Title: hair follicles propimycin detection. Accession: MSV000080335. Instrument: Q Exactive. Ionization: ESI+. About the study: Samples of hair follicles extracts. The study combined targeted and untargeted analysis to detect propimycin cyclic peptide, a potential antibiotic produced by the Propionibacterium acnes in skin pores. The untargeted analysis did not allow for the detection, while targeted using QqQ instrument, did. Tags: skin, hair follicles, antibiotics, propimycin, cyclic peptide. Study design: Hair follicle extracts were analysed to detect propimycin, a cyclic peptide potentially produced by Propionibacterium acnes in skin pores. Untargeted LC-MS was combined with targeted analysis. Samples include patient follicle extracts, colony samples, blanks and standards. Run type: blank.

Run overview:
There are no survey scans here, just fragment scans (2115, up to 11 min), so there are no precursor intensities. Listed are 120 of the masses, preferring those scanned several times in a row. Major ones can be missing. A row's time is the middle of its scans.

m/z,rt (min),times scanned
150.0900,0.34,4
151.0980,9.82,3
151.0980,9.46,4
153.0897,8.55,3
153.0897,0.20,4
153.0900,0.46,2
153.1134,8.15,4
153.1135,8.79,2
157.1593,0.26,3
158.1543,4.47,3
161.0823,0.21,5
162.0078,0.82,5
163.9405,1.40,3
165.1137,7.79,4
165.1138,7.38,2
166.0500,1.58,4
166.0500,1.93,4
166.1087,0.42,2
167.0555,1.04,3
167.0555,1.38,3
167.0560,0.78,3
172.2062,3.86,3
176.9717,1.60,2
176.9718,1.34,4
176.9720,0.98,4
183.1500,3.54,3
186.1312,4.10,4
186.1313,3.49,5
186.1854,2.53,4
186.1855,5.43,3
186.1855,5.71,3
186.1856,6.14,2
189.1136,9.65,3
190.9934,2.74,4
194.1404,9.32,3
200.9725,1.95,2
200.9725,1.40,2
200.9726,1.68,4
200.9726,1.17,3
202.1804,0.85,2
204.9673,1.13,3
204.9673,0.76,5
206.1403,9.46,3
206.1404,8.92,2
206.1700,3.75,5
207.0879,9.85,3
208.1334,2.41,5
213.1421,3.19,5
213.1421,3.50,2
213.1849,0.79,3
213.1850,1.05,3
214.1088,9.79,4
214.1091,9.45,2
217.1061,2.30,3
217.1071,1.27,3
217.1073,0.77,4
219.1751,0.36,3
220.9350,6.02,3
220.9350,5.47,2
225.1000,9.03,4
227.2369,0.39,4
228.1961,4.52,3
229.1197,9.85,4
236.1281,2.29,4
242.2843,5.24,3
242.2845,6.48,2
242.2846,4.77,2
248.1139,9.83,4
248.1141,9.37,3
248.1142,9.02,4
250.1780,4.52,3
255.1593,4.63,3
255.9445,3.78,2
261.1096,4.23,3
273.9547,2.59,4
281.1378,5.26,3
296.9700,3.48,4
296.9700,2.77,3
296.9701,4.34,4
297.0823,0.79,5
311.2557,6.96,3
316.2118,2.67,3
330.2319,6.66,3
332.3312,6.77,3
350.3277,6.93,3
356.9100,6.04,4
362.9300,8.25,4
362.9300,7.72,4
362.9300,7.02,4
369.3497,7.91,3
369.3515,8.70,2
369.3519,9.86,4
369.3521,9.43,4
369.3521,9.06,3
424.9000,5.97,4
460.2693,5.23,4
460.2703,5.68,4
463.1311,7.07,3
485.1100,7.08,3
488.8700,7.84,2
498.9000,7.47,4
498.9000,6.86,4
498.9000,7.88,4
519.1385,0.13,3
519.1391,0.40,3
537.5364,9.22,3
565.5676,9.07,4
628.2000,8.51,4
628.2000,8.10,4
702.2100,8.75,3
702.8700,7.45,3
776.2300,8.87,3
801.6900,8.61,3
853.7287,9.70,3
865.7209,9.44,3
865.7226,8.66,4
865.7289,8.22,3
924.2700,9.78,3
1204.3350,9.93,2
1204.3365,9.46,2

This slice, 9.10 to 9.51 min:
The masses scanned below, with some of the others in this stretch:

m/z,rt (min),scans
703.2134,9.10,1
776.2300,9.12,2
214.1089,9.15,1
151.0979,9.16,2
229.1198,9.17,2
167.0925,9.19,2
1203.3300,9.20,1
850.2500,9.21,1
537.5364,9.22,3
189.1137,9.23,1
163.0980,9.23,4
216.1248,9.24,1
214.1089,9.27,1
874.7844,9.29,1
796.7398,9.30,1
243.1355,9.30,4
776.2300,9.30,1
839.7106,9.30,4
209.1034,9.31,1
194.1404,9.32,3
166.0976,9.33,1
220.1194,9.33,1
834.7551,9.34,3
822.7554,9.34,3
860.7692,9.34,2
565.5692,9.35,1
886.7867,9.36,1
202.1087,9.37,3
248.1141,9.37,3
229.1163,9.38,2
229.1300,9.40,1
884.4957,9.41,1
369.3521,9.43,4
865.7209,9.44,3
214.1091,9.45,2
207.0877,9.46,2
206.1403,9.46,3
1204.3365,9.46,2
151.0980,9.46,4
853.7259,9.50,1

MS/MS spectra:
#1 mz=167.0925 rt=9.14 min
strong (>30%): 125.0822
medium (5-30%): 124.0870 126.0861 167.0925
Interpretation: Ion C7H11N4O+, likely [M+H]+ of C7H10N4O; structure open.
Possible structures for C7H10N4O [M+H]+ (probability): CC(=O)Nc1nc(C)nc(C)n1 (in silico) (0.06); CC(=O)Nc1nnc(C)c(C)n1 (in silico) (0.05); N-[6-(methylamino)pyrimidin-4-yl]acetamide, CNc1cc(NC(C)=O)ncn1 (0.04); not listed (0.85)

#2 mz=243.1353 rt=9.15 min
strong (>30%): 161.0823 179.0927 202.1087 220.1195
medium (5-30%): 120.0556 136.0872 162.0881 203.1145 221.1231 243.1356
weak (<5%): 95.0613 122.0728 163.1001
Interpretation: Composition C12H15N6+; not identified further. Another ion of the same compound would help confirm this.

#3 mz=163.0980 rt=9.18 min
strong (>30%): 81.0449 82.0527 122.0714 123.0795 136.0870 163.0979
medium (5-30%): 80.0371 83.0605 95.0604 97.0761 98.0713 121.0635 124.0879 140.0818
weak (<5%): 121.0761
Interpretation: Composition C8H11N4+; not identified further.

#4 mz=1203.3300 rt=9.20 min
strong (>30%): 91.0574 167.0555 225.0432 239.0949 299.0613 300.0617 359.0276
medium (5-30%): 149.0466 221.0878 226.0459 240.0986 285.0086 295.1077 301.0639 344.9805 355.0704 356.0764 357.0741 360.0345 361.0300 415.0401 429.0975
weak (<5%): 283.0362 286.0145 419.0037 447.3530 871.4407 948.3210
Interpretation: Reads as siloxane background ion.

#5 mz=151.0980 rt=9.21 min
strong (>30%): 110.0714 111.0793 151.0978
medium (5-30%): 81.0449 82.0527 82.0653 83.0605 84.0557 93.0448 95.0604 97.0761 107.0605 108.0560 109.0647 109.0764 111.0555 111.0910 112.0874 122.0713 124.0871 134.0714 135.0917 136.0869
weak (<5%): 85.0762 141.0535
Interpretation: Composition C7H11N4+; not identified further.

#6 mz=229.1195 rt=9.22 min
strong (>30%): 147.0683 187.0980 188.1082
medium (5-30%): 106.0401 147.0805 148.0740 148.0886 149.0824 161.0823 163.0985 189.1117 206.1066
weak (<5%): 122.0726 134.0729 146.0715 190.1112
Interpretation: Tentative composition C11H13N6+. Much of the strong signal is not assigned to this ion.

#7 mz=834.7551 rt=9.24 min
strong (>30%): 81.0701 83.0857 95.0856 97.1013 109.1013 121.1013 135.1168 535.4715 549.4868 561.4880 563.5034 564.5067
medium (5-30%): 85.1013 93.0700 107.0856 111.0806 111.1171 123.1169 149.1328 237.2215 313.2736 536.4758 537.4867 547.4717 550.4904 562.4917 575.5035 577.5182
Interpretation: triacylglycerol; TG 49:2; C52H96O6; [M+NH4]+.

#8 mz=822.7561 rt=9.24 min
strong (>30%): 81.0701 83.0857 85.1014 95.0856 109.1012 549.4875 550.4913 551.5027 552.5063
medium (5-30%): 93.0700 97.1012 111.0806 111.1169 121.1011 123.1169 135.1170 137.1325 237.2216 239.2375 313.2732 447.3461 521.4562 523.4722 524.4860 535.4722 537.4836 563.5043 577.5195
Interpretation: triacylglycerol; TG 48:1; C51H96O6; [M+NH4]+.

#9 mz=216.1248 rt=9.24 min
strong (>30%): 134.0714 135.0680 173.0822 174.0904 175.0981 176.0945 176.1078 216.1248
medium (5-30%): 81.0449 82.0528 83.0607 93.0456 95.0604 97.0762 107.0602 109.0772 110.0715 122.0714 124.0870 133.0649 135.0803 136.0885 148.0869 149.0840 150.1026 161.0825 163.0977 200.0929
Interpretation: Low-mass fragments fit 109.0772 C6H9N2+, 97.0762 C5H9N2+, 95.0604 C5H7N2+, 83.0607 C4H7N2+, 81.0449 C4H5N2+.

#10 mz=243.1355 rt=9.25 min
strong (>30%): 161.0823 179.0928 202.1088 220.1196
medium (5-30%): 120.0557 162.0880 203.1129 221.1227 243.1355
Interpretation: Composition C12H15N6+; not identified further. Another ion of the same compound would help confirm this.

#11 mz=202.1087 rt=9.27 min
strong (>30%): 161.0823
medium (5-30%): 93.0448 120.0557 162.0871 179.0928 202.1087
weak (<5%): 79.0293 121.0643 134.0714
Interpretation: Composition C10H12N5+; not identified further.

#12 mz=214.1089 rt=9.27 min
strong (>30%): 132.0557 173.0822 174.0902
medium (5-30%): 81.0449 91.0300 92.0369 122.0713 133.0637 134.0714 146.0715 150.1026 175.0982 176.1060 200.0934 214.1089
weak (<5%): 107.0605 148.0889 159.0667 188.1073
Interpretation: Composition C11H12N5+; not identified further.

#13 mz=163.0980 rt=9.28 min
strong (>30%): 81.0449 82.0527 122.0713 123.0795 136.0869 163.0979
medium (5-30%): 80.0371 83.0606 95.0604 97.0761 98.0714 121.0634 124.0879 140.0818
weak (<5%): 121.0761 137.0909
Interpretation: Composition C8H11N4+; not identified further.

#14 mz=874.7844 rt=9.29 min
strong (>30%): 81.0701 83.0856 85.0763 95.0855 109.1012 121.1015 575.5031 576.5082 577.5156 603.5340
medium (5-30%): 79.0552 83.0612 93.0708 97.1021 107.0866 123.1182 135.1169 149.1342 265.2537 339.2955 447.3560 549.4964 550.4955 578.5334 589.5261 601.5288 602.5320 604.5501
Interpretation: Composition C55H104NO6+; not identified further. Class: Glycerolipids.

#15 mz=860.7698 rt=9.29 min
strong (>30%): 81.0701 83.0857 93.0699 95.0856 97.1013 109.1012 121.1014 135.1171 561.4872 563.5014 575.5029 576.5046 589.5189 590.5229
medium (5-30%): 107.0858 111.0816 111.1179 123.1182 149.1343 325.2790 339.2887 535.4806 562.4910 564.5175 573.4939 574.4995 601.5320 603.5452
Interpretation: Lipid: TG 51:3 (C54H98O6, [M+NH4]+).

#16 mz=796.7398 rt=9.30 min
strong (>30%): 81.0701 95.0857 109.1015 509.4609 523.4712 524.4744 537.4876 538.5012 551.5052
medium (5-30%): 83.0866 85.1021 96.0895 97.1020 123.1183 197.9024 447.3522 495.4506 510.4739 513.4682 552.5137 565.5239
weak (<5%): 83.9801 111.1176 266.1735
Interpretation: [M+NH4]+ of TG 46:0, C49H94O6 (rule-based lipid annotation).

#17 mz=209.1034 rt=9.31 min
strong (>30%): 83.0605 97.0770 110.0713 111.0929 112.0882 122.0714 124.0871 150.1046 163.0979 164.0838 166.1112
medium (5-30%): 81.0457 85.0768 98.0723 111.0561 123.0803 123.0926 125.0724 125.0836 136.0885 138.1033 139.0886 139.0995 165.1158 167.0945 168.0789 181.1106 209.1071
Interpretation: Losses from the precursor: CH2O2 to 163.0979. Tentative composition C9H13N4O2+.

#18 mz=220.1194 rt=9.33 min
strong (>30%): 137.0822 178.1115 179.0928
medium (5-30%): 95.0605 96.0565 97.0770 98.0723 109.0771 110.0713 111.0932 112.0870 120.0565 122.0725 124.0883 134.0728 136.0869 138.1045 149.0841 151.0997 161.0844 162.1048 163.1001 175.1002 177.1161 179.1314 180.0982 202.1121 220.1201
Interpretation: Tentative composition C10H14N5O+.

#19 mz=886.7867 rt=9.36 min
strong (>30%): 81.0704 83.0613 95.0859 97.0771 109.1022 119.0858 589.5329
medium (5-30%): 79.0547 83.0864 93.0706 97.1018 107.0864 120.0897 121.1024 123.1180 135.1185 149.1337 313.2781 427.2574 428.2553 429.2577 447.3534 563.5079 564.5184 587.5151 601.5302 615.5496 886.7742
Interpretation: Tentative composition C56H104NO6+.

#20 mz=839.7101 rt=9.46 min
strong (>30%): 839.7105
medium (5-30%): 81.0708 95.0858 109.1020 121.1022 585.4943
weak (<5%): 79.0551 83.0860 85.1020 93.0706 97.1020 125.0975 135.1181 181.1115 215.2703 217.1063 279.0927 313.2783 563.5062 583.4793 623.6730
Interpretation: Tentative composition C52H96NaO6+.

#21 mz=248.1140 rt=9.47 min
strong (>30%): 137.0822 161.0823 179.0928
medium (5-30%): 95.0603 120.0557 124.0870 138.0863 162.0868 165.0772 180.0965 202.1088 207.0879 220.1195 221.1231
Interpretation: Losses from the precursor: CO to 220.1195. Tentative composition C11H14N5O2+.

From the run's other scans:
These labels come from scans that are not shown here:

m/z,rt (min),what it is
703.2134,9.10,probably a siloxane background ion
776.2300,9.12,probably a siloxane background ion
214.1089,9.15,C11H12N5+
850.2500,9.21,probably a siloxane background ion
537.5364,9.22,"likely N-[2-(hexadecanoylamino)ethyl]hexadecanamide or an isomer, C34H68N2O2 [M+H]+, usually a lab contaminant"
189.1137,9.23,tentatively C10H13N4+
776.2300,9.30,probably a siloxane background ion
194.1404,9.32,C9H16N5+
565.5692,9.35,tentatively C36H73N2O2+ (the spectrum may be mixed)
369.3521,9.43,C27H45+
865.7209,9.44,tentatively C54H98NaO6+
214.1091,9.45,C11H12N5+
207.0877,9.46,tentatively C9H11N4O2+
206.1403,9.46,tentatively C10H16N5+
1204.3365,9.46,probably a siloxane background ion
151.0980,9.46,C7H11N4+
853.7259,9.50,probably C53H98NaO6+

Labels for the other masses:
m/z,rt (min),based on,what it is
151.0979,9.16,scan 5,C7H11N4+
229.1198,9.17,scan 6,tentatively C11H13N6+ (the spectrum may be mixed)
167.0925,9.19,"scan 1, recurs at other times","probably C7H10N4O [M+H]+ (perhaps background, or a peak's tail)"
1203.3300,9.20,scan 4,probably a siloxane background ion
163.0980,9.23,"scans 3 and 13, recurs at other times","C8H11N4+ (perhaps background, or a peak's tail)"
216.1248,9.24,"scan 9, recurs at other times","unassigned (perhaps background, or a peak's tail)"
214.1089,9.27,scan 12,C11H12N5+
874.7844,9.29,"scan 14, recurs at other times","C55H104NO6+ (perhaps background, or a peak's tail)"
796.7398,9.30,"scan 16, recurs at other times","TG 46:0, C49H94O6 [M+NH4]+ (perhaps background, or a peak's tail)"
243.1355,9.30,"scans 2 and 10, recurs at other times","probably C12H15N6+ (perhaps background, or a peak's tail)"
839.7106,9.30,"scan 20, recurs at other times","tentatively C52H96NaO6+ (perhaps background, or a peak's tail)"
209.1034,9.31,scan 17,tentatively C9H13N4O2+
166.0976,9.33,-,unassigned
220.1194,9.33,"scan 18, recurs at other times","tentatively C10H14N5O+ (perhaps background, or a peak's tail)"
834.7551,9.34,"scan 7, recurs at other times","TG 49:2, C52H96O6 [M+NH4]+ (perhaps background, or a peak's tail)"
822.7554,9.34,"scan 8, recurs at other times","TG 48:1, C51H96O6 [M+NH4]+ (perhaps background, or a peak's tail)"
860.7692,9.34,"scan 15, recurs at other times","TG 51:3, C54H98O6 [M+NH4]+ (perhaps background, or a peak's tail)"
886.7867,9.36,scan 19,tentatively C56H104NO6+
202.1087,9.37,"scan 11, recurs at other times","C10H12N5+ (perhaps background, or a peak's tail)"
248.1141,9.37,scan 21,tentatively C11H14N5O2+
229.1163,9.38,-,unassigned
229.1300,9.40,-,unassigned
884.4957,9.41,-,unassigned